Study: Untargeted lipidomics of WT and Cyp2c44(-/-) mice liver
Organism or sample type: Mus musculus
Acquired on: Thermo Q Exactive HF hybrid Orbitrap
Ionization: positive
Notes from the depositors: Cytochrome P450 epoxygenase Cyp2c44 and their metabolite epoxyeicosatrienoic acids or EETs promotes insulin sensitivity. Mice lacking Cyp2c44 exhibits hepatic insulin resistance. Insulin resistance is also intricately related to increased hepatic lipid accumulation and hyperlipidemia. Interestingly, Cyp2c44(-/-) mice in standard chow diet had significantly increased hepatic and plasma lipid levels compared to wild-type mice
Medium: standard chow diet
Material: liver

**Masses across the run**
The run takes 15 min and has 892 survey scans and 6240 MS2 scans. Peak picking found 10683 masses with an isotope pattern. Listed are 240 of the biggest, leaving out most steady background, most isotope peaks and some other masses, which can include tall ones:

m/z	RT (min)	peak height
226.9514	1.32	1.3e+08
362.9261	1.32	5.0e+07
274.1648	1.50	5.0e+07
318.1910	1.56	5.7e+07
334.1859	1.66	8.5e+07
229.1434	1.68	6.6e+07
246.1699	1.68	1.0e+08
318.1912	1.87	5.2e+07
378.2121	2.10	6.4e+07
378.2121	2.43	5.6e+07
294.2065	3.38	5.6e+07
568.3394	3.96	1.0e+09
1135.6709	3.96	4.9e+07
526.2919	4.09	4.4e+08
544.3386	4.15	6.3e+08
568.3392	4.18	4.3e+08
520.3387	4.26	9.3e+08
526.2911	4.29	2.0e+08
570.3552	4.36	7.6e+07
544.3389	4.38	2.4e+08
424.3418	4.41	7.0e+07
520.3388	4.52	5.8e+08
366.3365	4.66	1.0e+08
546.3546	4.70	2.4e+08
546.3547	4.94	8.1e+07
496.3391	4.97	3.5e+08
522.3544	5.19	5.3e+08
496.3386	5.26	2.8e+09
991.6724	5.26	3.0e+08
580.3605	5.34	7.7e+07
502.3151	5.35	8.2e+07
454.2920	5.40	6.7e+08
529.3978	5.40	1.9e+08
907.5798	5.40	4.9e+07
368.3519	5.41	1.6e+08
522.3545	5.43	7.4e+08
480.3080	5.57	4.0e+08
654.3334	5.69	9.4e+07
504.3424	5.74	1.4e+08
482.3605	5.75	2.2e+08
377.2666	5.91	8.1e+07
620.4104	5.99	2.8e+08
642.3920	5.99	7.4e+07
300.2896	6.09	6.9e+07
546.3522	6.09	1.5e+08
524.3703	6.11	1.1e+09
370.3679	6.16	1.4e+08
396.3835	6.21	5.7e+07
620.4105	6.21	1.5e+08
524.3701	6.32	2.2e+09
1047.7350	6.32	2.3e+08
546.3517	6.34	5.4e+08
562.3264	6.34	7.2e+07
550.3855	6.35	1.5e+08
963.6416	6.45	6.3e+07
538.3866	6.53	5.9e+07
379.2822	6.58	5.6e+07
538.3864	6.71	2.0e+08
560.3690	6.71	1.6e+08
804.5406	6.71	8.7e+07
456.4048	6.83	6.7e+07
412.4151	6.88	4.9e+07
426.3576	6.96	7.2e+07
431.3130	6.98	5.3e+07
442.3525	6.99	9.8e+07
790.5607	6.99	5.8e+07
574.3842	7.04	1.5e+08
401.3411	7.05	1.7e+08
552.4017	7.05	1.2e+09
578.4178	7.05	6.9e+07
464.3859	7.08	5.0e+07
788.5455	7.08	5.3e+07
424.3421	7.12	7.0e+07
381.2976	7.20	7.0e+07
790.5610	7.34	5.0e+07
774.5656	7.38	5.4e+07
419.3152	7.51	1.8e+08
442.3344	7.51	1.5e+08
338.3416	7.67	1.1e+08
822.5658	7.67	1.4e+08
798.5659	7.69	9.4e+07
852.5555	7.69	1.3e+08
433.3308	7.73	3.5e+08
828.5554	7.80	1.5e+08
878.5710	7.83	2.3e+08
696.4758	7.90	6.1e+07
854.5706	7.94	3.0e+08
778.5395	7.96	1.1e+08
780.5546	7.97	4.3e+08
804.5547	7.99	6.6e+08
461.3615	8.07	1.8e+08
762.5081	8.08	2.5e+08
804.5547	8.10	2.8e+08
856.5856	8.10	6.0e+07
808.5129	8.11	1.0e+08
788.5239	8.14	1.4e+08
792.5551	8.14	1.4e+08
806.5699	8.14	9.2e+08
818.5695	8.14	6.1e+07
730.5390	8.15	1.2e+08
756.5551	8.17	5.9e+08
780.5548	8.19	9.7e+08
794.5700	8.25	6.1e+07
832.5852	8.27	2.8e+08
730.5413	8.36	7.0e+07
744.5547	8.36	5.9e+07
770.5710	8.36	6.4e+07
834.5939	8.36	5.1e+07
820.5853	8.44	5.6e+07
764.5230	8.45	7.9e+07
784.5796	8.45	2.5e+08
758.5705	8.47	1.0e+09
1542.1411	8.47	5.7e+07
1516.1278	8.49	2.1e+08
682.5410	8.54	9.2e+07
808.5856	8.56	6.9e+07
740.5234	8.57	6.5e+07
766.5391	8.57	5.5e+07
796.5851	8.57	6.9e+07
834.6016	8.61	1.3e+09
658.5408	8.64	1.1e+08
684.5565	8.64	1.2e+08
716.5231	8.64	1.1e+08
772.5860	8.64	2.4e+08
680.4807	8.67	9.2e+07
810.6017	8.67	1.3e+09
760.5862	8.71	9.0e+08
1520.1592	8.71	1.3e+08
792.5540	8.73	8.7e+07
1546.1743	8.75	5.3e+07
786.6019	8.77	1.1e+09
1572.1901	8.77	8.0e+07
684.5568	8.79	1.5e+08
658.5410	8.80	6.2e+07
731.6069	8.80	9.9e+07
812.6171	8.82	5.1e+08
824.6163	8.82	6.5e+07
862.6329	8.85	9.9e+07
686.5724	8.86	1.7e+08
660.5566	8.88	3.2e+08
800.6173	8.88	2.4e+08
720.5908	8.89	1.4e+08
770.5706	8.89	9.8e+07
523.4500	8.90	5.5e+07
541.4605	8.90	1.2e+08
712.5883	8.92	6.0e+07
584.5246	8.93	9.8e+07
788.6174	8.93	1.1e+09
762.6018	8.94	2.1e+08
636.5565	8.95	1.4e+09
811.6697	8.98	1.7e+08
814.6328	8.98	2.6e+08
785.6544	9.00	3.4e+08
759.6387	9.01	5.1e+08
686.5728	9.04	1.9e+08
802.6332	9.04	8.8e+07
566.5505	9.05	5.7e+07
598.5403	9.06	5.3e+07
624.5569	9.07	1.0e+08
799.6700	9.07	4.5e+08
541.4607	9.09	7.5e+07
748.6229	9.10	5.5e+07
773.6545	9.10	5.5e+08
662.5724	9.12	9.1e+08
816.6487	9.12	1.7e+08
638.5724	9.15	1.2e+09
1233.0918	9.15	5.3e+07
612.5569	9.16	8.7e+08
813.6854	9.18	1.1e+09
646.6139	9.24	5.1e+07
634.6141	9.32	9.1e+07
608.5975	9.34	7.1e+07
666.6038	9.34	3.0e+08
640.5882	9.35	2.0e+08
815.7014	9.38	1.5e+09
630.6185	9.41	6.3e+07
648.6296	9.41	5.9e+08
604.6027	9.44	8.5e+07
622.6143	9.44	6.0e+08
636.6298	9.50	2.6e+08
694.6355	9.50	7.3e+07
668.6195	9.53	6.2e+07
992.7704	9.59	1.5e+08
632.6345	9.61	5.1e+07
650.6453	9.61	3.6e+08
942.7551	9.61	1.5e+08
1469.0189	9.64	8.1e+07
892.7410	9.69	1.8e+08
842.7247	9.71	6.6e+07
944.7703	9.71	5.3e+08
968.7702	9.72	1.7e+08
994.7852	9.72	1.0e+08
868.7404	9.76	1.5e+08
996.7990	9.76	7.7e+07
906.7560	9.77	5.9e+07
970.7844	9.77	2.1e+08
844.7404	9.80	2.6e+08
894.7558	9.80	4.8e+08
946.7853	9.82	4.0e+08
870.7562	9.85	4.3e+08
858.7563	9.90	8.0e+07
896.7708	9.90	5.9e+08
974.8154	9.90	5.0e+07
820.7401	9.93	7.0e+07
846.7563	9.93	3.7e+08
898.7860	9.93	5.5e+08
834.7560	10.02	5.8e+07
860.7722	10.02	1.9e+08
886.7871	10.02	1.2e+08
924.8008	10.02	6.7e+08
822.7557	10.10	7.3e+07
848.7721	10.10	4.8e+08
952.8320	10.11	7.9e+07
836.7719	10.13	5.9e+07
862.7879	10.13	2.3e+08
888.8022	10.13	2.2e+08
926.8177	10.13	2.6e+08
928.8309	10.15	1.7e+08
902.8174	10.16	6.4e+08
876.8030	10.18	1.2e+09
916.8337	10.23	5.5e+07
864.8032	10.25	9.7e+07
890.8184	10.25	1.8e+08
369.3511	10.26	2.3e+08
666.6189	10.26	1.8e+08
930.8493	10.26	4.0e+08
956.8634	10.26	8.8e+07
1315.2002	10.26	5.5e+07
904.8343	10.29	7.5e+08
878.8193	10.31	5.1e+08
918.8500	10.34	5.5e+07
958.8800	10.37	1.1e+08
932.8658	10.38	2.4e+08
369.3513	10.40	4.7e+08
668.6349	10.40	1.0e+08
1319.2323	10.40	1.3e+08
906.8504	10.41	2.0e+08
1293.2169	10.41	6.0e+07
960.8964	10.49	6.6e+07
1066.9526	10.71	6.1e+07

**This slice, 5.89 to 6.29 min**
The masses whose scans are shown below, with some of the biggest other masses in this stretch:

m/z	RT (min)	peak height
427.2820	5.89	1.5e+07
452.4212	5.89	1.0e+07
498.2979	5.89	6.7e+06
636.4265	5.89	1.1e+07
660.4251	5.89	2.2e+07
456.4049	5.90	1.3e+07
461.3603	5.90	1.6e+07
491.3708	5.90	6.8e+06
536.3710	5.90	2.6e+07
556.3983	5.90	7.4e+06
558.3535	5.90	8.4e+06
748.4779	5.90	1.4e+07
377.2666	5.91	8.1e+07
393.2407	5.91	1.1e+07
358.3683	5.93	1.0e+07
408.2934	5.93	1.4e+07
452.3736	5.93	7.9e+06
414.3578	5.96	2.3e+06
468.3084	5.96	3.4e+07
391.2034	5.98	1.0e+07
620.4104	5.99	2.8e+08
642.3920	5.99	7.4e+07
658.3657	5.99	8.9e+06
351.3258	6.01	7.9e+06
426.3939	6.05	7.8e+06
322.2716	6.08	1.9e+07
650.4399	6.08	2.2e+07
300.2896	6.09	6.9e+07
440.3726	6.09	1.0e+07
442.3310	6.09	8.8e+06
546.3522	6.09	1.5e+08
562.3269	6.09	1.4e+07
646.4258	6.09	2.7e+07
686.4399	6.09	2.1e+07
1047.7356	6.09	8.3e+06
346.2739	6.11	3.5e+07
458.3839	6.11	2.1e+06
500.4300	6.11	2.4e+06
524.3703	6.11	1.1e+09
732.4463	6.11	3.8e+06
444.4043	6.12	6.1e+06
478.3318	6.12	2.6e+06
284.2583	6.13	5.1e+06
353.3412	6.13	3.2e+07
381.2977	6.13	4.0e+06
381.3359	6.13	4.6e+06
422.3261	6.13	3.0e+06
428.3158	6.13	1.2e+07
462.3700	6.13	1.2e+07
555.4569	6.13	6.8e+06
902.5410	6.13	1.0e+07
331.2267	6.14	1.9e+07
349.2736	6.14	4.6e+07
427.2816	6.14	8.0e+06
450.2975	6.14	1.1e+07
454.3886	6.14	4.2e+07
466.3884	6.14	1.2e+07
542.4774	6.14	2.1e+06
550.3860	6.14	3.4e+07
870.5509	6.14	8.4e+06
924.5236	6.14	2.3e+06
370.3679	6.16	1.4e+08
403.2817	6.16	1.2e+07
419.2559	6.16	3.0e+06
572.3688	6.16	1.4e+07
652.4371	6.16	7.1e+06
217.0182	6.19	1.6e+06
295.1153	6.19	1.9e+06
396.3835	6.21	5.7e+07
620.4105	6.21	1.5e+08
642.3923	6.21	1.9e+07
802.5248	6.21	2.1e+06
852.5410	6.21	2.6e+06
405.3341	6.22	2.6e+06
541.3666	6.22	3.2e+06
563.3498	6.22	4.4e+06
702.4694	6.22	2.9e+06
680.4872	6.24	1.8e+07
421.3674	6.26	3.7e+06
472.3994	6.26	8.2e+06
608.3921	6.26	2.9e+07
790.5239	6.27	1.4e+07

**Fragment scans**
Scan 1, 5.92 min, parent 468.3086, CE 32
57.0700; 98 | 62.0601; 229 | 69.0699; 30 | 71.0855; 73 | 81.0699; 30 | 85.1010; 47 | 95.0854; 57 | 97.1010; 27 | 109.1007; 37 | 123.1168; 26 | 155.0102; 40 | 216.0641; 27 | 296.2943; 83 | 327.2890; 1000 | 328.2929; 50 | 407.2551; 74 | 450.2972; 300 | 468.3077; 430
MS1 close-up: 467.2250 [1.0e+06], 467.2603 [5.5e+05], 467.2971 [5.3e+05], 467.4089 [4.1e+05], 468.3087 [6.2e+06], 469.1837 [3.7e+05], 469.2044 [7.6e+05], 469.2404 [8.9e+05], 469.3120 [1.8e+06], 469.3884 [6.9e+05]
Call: Level 3: LPE 17:0 | C22H46NO7P | [M+H]+.
Annotated peaks: 468.3077 C22H47NO7P+ precursor | 450.2972 C22H45NO6P+ (loss of H2O) | 407.2551 C20H40O6P+ (loss of C2H7NO) | 327.2890 C20H39O3+ | 296.2943 C19H38NO+ | 155.0102 C3H8O5P+ | 95.0854 C7H11+ | 85.1010 C6H13+ | 71.0855 C5H11+ | 62.0601 C2H8NO+ | 57.0700 C4H9+

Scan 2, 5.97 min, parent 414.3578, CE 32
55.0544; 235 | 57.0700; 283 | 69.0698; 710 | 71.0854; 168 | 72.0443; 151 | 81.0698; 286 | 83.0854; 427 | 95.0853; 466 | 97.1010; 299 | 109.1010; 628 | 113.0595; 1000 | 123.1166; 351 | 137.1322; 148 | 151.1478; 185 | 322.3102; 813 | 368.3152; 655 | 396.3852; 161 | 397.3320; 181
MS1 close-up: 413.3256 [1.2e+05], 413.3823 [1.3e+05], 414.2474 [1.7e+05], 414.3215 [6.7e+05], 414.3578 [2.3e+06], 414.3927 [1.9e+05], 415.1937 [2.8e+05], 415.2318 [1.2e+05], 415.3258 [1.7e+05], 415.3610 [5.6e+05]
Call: Composition C24H48NO4+; not identified further.
Annotated peaks: 397.3320 C24H45O4+ (loss of NH3) | 368.3152 C22H42NO3+ (loss of C2H6O) | 322.3102 C21H40NO+ (loss of C3H8O3) | 151.1478 C11H19+ | 137.1322 C10H17+ | 113.0595 C6H9O2+ | 109.1010 C8H13+ | 97.1010 C7H13+ | 95.0853 C7H11+ | 83.0854 C6H11+ | 81.0698 C6H9+ | 71.0854 C5H11+ | 69.0698 C5H9+ | 57.0700 C4H9+ | 55.0544 C4H7+

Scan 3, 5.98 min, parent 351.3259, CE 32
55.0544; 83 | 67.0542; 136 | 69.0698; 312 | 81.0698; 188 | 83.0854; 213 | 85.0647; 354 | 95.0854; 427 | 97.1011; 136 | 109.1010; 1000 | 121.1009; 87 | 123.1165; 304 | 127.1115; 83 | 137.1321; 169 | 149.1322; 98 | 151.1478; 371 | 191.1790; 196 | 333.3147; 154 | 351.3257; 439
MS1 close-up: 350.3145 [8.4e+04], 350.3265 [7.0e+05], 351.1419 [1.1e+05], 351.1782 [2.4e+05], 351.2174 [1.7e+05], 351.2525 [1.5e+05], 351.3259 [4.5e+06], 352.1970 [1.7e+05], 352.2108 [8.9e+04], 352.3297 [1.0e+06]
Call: Ion formula probably C23H43O2+.
Annotated peaks: 351.3257 C23H43O2+ precursor | 333.3147 C23H41O+ (loss of H2O) | 191.1790 C14H23+ | 151.1478 C11H19+ | 149.1322 C11H17+ | 137.1321 C10H17+ | 127.1115 C8H15O+ | 109.1010 C8H13+ | 97.1011 C7H13+ | 95.0854 C7H11+ | 85.0647 C5H9O+ | 83.0854 C6H11+ | 81.0698 C6H9+ | 69.0698 C5H9+ | 67.0542 C5H7+ | 55.0544 C4H7+

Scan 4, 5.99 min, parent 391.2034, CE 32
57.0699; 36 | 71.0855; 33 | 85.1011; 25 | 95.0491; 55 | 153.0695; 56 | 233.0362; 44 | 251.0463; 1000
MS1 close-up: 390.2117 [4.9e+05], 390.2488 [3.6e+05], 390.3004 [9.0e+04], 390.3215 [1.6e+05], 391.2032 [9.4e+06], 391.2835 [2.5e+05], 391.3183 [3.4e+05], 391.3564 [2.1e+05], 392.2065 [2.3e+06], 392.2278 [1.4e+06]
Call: Putatively Isodecyl diphenyl phosphate (C22H31O4P, [M+H]+): CC(C)CCCCCCCOP(=O)(Oc1ccccc1)Oc1ccccc1 Stereochemistry is not determined.
Annotated peaks: 251.0463 C12H12O4P+ (*OP(=O)(Oc1ccccc1)Oc1ccccc1) | 233.0362 C12H10O3P+ (*P(=O)(Oc1ccccc1)Oc1ccccc1) | 153.0695 C12H9+ | 95.0491 C6H7O+ (*Oc1ccccc1) | 85.1011 C6H13+ | 71.0855 C5H11+ (*CCC(C)C) | 57.0699 C4H9+ (*CC(C)C)

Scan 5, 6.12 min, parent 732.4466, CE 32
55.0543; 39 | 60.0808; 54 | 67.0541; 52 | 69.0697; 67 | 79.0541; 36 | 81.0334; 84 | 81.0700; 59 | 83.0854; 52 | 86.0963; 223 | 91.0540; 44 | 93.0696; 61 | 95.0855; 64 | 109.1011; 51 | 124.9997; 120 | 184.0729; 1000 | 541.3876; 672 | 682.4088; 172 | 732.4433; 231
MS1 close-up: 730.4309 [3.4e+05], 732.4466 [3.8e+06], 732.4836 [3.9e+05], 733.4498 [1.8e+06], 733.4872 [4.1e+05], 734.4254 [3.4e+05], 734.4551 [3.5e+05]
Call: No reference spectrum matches. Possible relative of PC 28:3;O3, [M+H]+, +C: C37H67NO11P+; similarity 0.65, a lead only. Formula candidates: C37H67NO11P+ 0.18; C44H62NO8+ 0.08. Small ions: 109.1011 C8H13+, 95.0855 C7H11+, 93.0696 C7H9+, 86.0963 C5H12N+, 83.0854 C6H11+, 81.0700 C6H9+, 69.0697 C5H9+, 67.0541 C5H7+, 60.0808 C3H10N+.

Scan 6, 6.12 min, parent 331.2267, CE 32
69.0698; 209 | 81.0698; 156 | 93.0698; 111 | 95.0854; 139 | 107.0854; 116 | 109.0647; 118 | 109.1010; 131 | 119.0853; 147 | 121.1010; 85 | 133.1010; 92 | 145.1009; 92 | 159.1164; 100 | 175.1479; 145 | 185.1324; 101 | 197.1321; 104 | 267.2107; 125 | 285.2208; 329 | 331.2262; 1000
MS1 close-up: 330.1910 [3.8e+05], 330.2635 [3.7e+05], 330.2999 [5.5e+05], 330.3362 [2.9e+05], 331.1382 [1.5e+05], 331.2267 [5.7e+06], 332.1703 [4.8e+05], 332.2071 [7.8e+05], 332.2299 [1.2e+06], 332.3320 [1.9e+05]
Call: Level 3: related to the [M+H-2H2O]+ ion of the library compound, CC1CCC2(CO)C(C(=O)O)=CCCC2C1(C)CCC(CO)CCO, with +C (+12.0000 Da). Ion formula C21H31O3+. Treat the relationship as a lead only.
Annotated peaks: 331.2262 C21H31O3+ precursor | 285.2208 C20H29O+ (loss of CH2O2) | 267.2107 C20H27+ (loss of CH2O2 + H2O) | 197.1321 C15H17+ | 185.1324 C14H17+ | 175.1479 C13H19+ | 159.1164 C12H15+ | 145.1009 C11H13+ | 133.1010 C10H13+ | 119.0853 C9H11+ | 109.1010 C8H13+ | 109.0647 C7H9O+ | 107.0854 C8H11+ | 95.0854 C7H11+ | 93.0698 C7H9+ | 81.0698 C6H9+ | 69.0698 C5H9+

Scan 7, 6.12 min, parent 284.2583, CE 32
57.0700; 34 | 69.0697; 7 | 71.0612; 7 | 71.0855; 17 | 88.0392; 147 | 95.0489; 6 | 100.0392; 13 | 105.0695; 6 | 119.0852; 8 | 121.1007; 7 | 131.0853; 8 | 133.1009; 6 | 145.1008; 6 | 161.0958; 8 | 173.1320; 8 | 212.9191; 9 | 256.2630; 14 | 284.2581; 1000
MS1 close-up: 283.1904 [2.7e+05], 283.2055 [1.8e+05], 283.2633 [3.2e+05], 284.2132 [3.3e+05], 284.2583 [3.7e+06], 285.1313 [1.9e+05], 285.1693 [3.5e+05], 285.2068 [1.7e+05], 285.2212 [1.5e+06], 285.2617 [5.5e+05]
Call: Likely formula C17H33NO2 ([M+H]+, ion C17H34NO2+).
Chance of each structure for C17H33NO2 [M+H]+: 0.36 3-tetradecyl-1,3-oxazolidin-2-one, CCCCCCCCCCCCCCN1CCOC1=O | 0.64 none of these
Annotated peaks: 284.2581 C17H34NO2+ precursor | 256.2630 C16H34NO+ (loss of CO) | 145.1008 C11H13+ | 133.1009 C10H13+ | 131.0853 C10H11+ | 119.0852 C9H11+ | 105.0695 C8H9+ | 100.0392 C4H6NO2+ | 95.0489 C6H7O+ | 88.0392 C3H6NO2+ | 71.0855 C5H11+ | 69.0697 C5H9+ | 57.0700 C4H9+

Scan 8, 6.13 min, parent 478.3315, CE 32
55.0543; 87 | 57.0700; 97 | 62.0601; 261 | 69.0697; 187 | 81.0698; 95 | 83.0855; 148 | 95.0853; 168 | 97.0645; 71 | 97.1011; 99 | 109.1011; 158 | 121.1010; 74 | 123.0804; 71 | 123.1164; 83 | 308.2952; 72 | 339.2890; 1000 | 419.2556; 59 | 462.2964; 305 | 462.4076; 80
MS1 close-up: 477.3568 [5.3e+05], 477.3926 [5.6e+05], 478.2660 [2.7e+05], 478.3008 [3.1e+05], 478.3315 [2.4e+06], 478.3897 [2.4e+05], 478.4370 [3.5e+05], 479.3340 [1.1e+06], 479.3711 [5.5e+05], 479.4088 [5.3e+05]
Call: Ion formula probably C24H49NO6P+. This ion alone may not settle the call.
Annotated peaks: 462.2964 C23H45NO6P+ (loss of CH4) | 419.2556 C21H40O6P+ (loss of C3H9N) | 339.2890 C21H39O3+ | 308.2952 C20H38NO+ | 109.1011 C8H13+ | 97.1011 C7H13+ | 97.0645 C6H9O+ | 95.0853 C7H11+ | 83.0855 C6H11+ | 81.0698 C6H9+ | 69.0697 C5H9+ | 62.0601 C2H8NO+ | 57.0700 C4H9+ | 55.0543 C4H7+

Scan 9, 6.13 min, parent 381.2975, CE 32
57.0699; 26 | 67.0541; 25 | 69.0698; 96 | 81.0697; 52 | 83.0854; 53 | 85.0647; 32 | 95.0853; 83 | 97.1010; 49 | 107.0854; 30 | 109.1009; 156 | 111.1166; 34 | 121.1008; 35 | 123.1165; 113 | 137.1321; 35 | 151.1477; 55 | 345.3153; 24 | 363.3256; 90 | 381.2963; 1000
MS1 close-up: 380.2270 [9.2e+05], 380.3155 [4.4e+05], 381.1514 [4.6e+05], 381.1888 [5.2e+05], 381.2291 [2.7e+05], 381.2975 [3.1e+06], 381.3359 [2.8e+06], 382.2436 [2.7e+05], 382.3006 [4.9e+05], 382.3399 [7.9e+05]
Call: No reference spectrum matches. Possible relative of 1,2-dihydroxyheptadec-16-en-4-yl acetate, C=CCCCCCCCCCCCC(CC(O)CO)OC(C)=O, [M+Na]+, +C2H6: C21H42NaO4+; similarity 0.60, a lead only. Formula: undetermined. Small ions: 151.1477 C11H19+, 137.1321 C10H17+, 111.1166 C8H15+, 109.1009 C8H13+, 107.0854 C8H11+, 97.1010 C7H13+, 95.0853 C7H11+, 83.0854 C6H11+, 81.0697 C6H9+, 69.0698 C5H9+, 67.0541 C5H7+, 57.0699 C4H9+. The spectrum may be mixed.

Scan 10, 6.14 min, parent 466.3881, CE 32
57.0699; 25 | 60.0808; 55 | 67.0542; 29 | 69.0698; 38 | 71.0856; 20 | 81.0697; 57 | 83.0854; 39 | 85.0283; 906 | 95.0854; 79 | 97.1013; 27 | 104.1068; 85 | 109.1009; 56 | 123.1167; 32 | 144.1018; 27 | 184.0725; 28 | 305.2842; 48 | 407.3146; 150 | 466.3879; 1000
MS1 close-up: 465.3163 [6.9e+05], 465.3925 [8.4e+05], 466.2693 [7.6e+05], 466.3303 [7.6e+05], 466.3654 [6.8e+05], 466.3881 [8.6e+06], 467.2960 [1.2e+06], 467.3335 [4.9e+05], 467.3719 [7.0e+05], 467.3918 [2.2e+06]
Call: Level 3: CAR 21:2 | C28H51NO4 | [M+H]+.
Annotated peaks: 466.3879 C28H52NO4+ precursor | 407.3146 C25H43O4+ (loss of C3H9N) | 305.2842 C21H37O+ | 109.1009 C8H13+ | 104.1068 C5H14NO+ | 95.0854 C7H11+ | 85.0283 C4H5O2+ | 83.0854 C6H11+ | 81.0697 C6H9+ | 69.0698 C5H9+ | 60.0808 C3H10N+

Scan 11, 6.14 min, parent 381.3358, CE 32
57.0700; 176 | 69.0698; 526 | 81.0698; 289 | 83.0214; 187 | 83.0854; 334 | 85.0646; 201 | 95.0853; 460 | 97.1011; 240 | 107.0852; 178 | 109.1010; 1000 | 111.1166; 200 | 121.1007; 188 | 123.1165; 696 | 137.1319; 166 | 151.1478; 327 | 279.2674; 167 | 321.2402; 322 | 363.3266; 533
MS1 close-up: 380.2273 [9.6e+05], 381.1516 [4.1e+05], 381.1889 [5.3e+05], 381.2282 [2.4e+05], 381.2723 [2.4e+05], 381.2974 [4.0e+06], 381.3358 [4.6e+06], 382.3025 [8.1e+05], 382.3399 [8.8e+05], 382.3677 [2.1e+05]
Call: Composition C24H45O3+; not identified further.
Annotated peaks: 363.3266 C24H43O2+ (loss of H2O) | 279.2674 C19H35O+ | 151.1478 C11H19+ | 137.1319 C10H17+ | 111.1166 C8H15+ | 109.1010 C8H13+ | 107.0852 C8H11+ | 97.1011 C7H13+ | 95.0853 C7H11+ | 85.0646 C5H9O+ | 83.0854 C6H11+ | 81.0698 C6H9+ | 69.0698 C5H9+ | 57.0700 C4H9+

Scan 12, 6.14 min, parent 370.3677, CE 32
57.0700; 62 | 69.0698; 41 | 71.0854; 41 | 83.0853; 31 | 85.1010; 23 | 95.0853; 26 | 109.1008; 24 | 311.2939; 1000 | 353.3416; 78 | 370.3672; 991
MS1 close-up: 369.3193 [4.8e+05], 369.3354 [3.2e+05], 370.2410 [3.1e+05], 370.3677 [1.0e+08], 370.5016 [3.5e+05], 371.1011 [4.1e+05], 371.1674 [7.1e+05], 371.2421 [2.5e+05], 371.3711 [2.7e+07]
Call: Likely Choline stearate, CCCCCCCCCCCCCCCCCC(=O)OCC[N+](C)(C)C or a close isomer (C23H48NO2, [M]+).
Annotated peaks: 370.3672 C23H48NO2+ precursor | 353.3416 C23H45O2+ (loss of NH3) | 311.2939 C20H39O2+ (loss of C3H9N) | 71.0854 C5H11+ | 69.0698 C5H9+ | 57.0700 C4H9+

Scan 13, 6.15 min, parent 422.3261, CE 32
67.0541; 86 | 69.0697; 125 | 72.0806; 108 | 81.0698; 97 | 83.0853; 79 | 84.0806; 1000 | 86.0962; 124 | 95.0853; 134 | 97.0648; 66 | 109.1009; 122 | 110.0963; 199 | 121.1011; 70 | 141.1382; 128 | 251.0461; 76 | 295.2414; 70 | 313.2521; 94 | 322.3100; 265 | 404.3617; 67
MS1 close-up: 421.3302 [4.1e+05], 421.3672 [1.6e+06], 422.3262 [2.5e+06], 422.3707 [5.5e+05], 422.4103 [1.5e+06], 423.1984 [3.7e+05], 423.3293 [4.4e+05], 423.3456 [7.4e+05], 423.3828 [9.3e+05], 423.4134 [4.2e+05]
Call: Composition C25H44NO4+; not identified further. A better scan would help confirm this.
Annotated peaks: 322.3100 C21H40NO+ | 313.2521 C22H33O+ | 295.2414 C22H31+ | 109.1009 C8H13+ | 97.0648 C6H9O+ | 95.0853 C7H11+ | 83.0853 C6H11+ | 81.0698 C6H9+ | 69.0697 C5H9+ | 67.0541 C5H7+

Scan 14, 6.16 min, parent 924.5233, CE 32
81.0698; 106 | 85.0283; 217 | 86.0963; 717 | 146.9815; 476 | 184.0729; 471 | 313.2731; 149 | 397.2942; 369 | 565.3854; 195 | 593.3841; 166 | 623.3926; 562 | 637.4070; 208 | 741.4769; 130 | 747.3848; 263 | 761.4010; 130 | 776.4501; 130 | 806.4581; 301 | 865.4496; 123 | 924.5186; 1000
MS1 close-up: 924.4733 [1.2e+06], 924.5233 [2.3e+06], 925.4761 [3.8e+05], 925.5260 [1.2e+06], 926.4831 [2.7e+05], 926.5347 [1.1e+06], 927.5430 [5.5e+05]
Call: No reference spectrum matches. Formula: undetermined. Losses from the precursor: C3H9N to 865.4496. Small ions: 86.0963 C5H12N+, 85.0283 C4H5O2+, 81.0698 C6H9+.

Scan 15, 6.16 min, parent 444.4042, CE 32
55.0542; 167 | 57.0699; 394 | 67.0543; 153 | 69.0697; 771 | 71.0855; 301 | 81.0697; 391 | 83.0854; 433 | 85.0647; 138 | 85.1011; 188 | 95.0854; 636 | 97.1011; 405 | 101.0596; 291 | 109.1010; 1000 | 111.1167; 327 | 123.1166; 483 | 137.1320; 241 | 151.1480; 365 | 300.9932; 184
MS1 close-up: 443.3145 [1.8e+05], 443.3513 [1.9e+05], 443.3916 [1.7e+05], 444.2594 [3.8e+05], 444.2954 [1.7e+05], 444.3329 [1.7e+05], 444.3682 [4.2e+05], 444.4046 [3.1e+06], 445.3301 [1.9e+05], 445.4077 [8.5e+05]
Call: Likely formula C26H50O4 ([M+NH4]+, ion C26H54NO4+).
Annotated peaks: 151.1480 C11H19+ | 137.1320 C10H17+ | 111.1167 C8H15+ | 109.1010 C8H13+ | 101.0596 C5H9O2+ | 97.1011 C7H13+ | 95.0854 C7H11+ | 85.1011 C6H13+ | 85.0647 C5H9O+ | 83.0854 C6H11+ | 81.0697 C6H9+ | 71.0855 C5H11+ | 69.0697 C5H9+ | 67.0543 C5H7+ | 57.0699 C4H9+ | 55.0542 C4H7+

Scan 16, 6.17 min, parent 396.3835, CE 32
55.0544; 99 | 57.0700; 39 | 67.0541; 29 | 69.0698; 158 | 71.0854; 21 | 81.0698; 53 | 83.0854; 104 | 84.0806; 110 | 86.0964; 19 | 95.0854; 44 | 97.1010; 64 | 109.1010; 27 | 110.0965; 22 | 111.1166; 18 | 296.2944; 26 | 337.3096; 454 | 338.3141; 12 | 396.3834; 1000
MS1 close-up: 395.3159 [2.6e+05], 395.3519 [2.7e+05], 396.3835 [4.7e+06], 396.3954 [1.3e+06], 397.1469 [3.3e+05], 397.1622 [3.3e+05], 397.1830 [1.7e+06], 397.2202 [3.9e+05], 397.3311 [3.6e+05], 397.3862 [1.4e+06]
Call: Likely formula C25H50NO2 ([M]+, ion C25H50NO2+).
Annotated peaks: 396.3834 C25H50NO2+ precursor | 337.3096 C22H41O2+ (loss of C3H9N) | 296.2944 C19H38NO+ | 110.0965 C7H12N+ | 109.1010 C8H13+ | 97.1010 C7H13+ | 95.0854 C7H11+ | 86.0964 C5H12N+ | 84.0806 C5H10N+ | 83.0854 C6H11+ | 81.0698 C6H9+ | 71.0854 C5H11+ | 69.0698 C5H9+ | 67.0541 C5H7+ | 57.0700 C4H9+ | 55.0544 C4H7+

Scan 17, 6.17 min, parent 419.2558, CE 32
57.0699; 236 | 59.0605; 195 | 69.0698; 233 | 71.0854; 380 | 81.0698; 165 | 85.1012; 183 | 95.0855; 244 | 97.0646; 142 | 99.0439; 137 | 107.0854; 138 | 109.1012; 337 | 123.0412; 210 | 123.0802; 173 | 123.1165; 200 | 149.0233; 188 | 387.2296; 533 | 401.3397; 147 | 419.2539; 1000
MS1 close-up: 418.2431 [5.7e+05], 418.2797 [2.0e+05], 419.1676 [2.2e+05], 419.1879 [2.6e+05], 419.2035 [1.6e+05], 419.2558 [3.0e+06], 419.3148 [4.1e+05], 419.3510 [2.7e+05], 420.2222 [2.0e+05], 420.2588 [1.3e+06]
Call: Likely the lipid MG 20:3 (C23H40O4, [M+K]+). This ion alone may not settle the call.
Annotated peaks: 419.2539 C23H40KO4+ precursor | 387.2296 C22H36KO3+ (loss of CH4O) | 109.1012 C8H13+ | 107.0854 C8H11+ | 99.0439 C5H7O2+ | 97.0646 C6H9O+ | 95.0855 C7H11+ | 85.1012 C6H13+ | 81.0698 C6H9+ | 71.0854 C5H11+ | 69.0698 C5H9+ | 57.0699 C4H9+

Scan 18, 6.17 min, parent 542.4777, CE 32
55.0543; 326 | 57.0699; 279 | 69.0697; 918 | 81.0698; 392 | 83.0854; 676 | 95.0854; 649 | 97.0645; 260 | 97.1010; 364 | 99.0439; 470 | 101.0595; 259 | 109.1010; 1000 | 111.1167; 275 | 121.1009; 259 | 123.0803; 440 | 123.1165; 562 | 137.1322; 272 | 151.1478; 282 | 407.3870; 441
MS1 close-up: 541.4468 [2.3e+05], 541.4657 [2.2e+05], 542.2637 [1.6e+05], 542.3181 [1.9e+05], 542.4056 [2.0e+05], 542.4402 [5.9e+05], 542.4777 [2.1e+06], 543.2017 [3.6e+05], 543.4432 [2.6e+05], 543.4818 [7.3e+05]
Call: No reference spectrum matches. Formula candidates: C32H64NO5+ 0.88. If right, neutral C32H60O5, [M+NH4]+. Under C32H64NO5+: assigned product ions: 407.3870 C27H51O2+, 151.1478 C11H19+, 137.1322 C10H17+, 111.1167 C8H15+, 109.1010 C8H13+, 101.0595 C5H9O2+, 99.0439 C5H7O2+, 97.1010 C7H13+, 97.0645 C6H9O+, 95.0854 C7H11+, 83.0854 C6H11+, 81.0698 C6H9+, 69.0697 C5H9+, 57.0699 C4H9+, 55.0543 C4H7+.

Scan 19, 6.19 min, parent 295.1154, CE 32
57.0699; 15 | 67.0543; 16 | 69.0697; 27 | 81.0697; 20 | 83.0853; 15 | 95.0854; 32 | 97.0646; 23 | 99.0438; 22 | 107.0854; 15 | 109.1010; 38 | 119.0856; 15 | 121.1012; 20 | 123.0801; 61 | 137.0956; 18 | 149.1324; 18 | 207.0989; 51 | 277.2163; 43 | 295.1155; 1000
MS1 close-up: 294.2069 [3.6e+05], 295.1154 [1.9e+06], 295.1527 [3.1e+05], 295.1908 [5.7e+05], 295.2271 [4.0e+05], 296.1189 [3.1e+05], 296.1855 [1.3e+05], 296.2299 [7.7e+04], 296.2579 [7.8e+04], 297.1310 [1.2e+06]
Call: Likely formula C13H20O6 ([M+Na]+, ion C13H20NaO6+).
Annotated peaks: 295.1155 C13H20NaO6+ precursor | 207.0989 C10H16NaO3+ (loss of C3H4O3) | 149.1324 C11H17+ | 137.0956 C9H13O+ | 119.0856 C9H11+ | 109.1010 C8H13+ | 107.0854 C8H11+ | 99.0438 C5H7O2+ | 97.0646 C6H9O+ | 95.0854 C7H11+ | 83.0853 C6H11+ | 81.0697 C6H9+ | 69.0697 C5H9+ | 67.0543 C5H7+ | 57.0699 C4H9+

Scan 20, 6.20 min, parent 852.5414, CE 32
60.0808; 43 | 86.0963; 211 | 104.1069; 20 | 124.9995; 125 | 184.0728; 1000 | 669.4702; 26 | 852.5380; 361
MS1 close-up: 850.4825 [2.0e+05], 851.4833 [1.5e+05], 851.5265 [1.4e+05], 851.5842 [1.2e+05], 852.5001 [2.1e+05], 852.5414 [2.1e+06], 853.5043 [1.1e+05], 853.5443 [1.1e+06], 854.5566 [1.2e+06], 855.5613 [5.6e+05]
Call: Ion formula probably C46H79NO11P+. This ion alone may not settle the call.
Annotated peaks: 852.5380 C46H79NO11P+ precursor | 184.0728 C5H15NO4P+ | 124.9995 C2H6O4P+ | 86.0963 C5H12N+ | 60.0808 C3H10N+

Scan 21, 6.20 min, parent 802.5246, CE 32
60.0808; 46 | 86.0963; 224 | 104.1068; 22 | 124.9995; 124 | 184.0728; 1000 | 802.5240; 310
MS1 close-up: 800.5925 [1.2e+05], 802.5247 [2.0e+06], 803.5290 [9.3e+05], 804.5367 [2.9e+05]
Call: Ion formula probably C42H77NO11P+.
Annotated peaks: 802.5240 C42H77NO11P+ precursor | 184.0728 C5H15NO4P+ | 124.9995 C2H6O4P+ | 86.0963 C5H12N+ | 60.0808 C3H10N+

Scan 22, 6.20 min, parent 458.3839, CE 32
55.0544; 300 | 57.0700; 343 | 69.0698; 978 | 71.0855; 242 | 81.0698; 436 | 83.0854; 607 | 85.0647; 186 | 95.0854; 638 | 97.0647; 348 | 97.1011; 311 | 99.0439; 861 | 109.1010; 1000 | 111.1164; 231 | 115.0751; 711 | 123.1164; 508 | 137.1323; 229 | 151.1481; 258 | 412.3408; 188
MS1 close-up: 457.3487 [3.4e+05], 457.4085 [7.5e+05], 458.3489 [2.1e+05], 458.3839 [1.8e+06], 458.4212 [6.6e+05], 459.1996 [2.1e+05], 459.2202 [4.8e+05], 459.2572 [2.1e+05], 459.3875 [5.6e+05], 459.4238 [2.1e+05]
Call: Likely formula C26H48O5 ([M+NH4]+, ion C26H52NO5+).
Annotated peaks: 412.3408 C24H46NO4+ (loss of C2H6O) | 151.1481 C11H19+ | 137.1323 C10H17+ | 115.0751 C6H11O2+ | 111.1164 C8H15+ | 109.1010 C8H13+ | 99.0439 C5H7O2+ | 97.1011 C7H13+ | 97.0647 C6H9O+ | 95.0854 C7H11+ | 85.0647 C5H9O+ | 83.0854 C6H11+ | 81.0698 C6H9+ | 71.0855 C5H11+ | 69.0698 C5H9+ | 57.0700 C4H9+ | 55.0544 C4H7+

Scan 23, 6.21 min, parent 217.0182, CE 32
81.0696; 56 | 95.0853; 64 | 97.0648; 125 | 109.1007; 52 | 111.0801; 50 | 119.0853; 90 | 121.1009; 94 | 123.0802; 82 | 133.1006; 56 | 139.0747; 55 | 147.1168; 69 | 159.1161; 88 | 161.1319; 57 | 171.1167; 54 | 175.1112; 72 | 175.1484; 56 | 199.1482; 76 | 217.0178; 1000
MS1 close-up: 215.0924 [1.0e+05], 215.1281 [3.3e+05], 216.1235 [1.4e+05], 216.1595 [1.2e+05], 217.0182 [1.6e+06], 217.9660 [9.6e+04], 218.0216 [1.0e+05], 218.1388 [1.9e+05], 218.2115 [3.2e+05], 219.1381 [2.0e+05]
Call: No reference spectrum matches. Formula: undetermined. Small ions: 81.0696 C6H9+.

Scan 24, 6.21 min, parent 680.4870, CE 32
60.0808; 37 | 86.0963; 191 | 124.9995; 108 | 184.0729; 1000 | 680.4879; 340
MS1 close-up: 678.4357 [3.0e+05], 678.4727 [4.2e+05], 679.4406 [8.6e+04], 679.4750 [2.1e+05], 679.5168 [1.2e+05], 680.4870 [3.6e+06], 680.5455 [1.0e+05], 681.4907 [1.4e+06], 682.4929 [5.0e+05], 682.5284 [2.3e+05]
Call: Ion formula probably C35H71NO9P+. Class: Glycerophospholipids.
Annotated peaks: 680.4879 C35H71NO9P+ precursor | 184.0729 C5H15NO4P+ | 124.9995 C2H6O4P+ | 86.0963 C5H12N+

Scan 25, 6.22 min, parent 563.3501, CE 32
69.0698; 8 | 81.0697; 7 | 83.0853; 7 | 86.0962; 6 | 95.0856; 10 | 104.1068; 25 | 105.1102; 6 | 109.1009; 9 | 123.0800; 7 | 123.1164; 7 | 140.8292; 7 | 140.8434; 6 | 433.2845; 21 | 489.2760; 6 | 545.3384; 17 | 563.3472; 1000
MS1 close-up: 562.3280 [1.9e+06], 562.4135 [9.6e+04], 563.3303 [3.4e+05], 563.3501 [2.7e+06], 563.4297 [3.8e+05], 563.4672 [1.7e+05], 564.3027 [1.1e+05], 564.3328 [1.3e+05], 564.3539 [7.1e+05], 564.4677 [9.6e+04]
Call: Likely formula C29H52N2O5S ([M+Na]+, ion C29H52N2NaO5S+). Class: Fatty Acyls. This ion alone may not settle the call.
Annotated peaks: 563.3472 C29H52N2NaO5S+ precursor | 545.3384 C29H50N2NaO4S+ (loss of H2O) | 489.2760 C25H42N2NaO4S+ (loss of C4H10O) | 109.1009 C8H13+ | 104.1068 C5H14NO+ | 95.0856 C7H11+ | 86.0962 C5H12N+ | 83.0853 C6H11+ | 81.0697 C6H9+ | 69.0698 C5H9+

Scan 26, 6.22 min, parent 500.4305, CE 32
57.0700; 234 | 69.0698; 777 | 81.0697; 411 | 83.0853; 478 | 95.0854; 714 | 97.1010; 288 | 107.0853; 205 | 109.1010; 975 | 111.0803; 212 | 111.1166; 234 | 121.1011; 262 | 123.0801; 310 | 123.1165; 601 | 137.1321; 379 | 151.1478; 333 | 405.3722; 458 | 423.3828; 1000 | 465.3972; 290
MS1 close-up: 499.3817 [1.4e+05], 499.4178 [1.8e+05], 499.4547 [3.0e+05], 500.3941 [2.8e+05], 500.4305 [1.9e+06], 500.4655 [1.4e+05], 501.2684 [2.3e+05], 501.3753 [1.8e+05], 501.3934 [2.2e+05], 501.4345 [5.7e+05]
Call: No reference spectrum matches. Formula candidates: C29H58NO5+ 0.84. Under C29H58NO5+: assigned ions: 423.3828 C27H51O3+, 405.3722 C27H49O2+, 151.1478 C11H19+, 137.1321 C10H17+, 111.1166 C8H15+, 111.0803 C7H11O+, 109.1010 C8H13+, 107.0853 C8H11+, 97.1010 C7H13+, 95.0854 C7H11+, 83.0853 C6H11+, 81.0697 C6H9+, 69.0698 C5H9+, 57.0700 C4H9+.

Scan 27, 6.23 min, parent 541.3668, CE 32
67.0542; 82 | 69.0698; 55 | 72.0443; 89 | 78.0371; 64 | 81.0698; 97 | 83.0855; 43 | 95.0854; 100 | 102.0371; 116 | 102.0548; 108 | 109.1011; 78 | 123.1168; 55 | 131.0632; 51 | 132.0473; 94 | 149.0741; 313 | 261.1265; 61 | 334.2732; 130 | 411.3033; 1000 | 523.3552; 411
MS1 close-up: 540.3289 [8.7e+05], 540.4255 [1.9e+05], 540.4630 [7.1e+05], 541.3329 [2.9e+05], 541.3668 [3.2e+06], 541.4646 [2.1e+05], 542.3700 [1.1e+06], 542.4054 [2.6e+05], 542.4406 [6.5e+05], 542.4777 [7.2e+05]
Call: Comes out with scan 25, and together they fit one molecule, C29H52N2O5S, as [M+Na]+ there and [M+H]+ here. That would make the ion C29H53N2O5S+.
Chance of each structure for C29H52N2O5S [M+H]+: 0.21 CCCCCC=CCC=CCCCCCCCC(=O)SCCNC(=O)CCNC(=O)C(O)C(C)(C)CO (in silico) | 0.79 none of these
Annotated peaks: 523.3552 C29H51N2O4S+ (loss of H2O) | 411.3033 C23H43N2O2S+ | 334.2732 C21H36NO2+ | 149.0741 C5H13N2OS+ | 132.0473 C5H10NOS+ | 131.0632 C5H11N2S+ | 109.1011 C8H13+ | 102.0548 C4H8NO2+ | 102.0371 C4H8NS+ | 95.0854 C7H11+ | 83.0855 C6H11+ | 81.0698 C6H9+ | 78.0371 C2H8NS+ | 72.0443 C3H6NO+ | 69.0698 C5H9+ | 67.0542 C5H7+

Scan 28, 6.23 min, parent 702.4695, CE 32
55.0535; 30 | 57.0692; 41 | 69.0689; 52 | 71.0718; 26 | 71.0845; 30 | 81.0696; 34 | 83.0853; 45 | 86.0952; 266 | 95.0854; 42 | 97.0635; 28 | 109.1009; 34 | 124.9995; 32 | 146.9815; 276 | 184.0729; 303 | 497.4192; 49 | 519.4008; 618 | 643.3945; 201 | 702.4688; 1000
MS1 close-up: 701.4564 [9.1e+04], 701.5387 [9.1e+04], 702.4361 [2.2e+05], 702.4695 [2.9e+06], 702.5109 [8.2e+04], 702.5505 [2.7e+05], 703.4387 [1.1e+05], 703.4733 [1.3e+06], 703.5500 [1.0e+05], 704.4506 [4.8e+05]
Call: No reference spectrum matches. Formula: undetermined. Losses from the precursor: C3H9N to 643.3945. Small ions: 109.1009 C8H13+, 95.0854 C7H11+, 83.0853 C6H11+, 81.0696 C6H9+, 69.0689 C5H9+, 57.0692 C4H9+.

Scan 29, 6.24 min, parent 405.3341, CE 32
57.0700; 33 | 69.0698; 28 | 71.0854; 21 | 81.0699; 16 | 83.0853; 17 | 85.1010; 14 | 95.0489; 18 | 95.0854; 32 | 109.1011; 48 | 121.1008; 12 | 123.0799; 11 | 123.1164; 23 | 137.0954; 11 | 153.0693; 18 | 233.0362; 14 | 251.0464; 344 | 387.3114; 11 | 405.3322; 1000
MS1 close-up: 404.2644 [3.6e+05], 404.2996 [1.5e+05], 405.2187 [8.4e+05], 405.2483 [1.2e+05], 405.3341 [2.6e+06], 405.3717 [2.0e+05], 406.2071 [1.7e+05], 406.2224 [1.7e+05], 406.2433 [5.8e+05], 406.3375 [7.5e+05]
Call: Composition C24H46NaO3+; not identified further. This ion alone may not settle the call.

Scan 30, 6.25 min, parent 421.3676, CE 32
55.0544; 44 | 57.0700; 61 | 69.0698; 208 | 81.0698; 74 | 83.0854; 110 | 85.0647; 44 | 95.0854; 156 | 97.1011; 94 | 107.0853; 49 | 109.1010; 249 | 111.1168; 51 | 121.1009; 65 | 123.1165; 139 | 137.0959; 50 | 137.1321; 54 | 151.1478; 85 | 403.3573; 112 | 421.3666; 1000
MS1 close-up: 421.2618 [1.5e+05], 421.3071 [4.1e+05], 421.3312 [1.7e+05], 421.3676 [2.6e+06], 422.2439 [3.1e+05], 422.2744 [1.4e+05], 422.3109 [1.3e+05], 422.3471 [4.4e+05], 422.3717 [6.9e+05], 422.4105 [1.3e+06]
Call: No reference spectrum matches. Formula: undetermined. Losses from the precursor: H2O to 403.3573. Small ions: 151.1478 C11H19+, 137.1321 C10H17+, 111.1168 C8H15+, 109.1010 C8H13+, 107.0853 C8H11+, 97.1011 C7H13+, 95.0854 C7H11+, 83.0854 C6H11+, 81.0698 C6H9+, 69.0698 C5H9+, 57.0700 C4H9+, 55.0544 C4H7+.

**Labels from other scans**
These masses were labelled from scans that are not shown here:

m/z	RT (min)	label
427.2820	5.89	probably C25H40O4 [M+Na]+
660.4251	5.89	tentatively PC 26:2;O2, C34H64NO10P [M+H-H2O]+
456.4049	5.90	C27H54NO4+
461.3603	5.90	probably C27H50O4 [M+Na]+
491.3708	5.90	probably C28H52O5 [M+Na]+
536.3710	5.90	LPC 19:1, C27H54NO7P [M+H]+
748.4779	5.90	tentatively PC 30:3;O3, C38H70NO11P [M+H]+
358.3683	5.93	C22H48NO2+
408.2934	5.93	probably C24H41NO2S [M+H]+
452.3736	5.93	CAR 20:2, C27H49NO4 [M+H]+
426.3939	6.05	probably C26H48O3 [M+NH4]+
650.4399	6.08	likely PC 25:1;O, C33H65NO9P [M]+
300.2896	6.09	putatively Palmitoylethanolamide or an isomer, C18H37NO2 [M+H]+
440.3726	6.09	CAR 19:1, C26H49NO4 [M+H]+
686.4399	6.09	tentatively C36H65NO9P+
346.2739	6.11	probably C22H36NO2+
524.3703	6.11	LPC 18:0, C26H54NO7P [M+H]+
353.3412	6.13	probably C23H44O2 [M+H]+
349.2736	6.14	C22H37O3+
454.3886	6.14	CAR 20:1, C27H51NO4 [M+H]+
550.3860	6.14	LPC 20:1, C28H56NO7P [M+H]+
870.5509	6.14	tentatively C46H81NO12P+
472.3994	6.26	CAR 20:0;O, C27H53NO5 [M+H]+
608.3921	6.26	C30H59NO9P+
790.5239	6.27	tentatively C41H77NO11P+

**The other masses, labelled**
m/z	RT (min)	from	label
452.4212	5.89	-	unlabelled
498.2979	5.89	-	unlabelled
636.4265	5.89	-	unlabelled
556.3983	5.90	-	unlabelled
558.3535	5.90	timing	probably [M+Na]+ of the molecule that gives 536.3710 (LPC 19:1)
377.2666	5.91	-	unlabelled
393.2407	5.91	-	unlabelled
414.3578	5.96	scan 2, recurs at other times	C24H48NO4+ (perhaps background, or a peak's tail)
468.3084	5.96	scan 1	LPE 17:0, C22H46NO7P [M+H]+
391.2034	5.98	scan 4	putatively Isodecyl diphenyl phosphate, C22H31O4P [M+H]+, usually a lab contaminant
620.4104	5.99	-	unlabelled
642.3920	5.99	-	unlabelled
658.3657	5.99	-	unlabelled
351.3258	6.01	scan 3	tentatively C23H43O2+
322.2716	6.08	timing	probably [M+Na]+ of the molecule that gives 300.2896 (putatively Palmitoylethanolamide or an isomer)
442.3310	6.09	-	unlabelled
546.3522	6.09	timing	probably [M+Na]+ of the molecule that gives 524.3703 (LPC 18:0)
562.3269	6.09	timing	probably [M+K]+ of the molecule that gives 524.3703 (LPC 18:0)
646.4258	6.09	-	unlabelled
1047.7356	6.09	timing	probably [2M+H]+ of the molecule that gives 524.3703 (LPC 18:0)
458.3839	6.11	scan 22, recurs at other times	probably C26H48O5 [M+NH4]+ (perhaps background, or a peak's tail)
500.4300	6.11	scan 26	unlabelled
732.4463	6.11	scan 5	unlabelled
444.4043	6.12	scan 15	probably C26H50O4 [M+NH4]+
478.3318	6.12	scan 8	tentatively C24H49NO6P+
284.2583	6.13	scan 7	probably C17H33NO2 [M+H]+
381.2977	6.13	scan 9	unlabelled
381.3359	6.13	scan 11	C24H45O3+
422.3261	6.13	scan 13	probably C25H44NO4+
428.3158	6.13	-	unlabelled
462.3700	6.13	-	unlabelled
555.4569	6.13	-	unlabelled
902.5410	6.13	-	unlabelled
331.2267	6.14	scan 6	C21H31O3+
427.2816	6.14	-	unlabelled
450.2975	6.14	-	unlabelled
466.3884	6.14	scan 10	CAR 21:2, C28H51NO4 [M+H]+
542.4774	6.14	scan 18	unlabelled
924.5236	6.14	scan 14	unlabelled
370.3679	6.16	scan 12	likely Choline stearate or an isomer, C23H48NO2 [M]+
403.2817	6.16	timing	probably [M+Na]+ of the molecule that gives 419.2559 (likely MG 20:3)
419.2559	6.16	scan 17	likely MG 20:3, C23H40O4 [M+K]+
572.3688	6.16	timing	probably [M+Na]+ of the molecule that gives 550.3860 (LPC 20:1)
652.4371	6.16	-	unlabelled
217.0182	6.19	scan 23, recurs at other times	unlabelled (perhaps background, or a peak's tail)
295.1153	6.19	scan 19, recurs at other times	probably C13H20O6 [M+Na]+ (perhaps background, or a peak's tail)
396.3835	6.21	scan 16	probably C25H50NO2 [M]+
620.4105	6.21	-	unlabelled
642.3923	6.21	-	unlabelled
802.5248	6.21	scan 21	tentatively C42H77NO11P+
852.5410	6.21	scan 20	tentatively C46H79NO11P+
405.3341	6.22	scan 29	probably C24H46NaO3+
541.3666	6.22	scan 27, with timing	probably [M+H]+ of the molecule that gives 563.3498 (C29H52N2O5S)
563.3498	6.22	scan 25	probably C29H52N2O5S [M+Na]+
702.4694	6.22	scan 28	unlabelled
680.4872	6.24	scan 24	tentatively C35H71NO9P+
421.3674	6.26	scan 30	unlabelled

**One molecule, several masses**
- At 5.90 min, 2 masses probably come from one molecule, LPC 19:1 (C27H54NO7P): 536.3710 [M+H]+ and 558.3535 [M+Na]+.
- At 6.09 min, 2 masses probably come from one molecule, putatively Palmitoylethanolamide or an isomer (C18H37NO2): 300.2896 [M+H]+ and 322.2716 [M+Na]+.
- At 6.11 min, 4 masses probably come from one molecule, LPC 18:0 (C26H54NO7P): 524.3703 [M+H]+, 546.3522 [M+Na]+, 562.3269 [M+K]+ and 1047.7356 [2M+H]+.
- At 6.14 min, 2 masses probably come from one molecule, LPC 20:1 (C28H56NO7P): 550.3860 [M+H]+ and 572.3688 [M+Na]+.
- At 6.16 min, 2 masses probably come from one molecule, likely MG 20:3 (C23H40O4): 419.2559 [M+K]+ and 403.2817 [M+Na]+.
- At 6.22 min, 2 masses probably come from one molecule, C29H52N2O5S: 563.3498 [M+Na]+ and 541.3666 [M+H]+.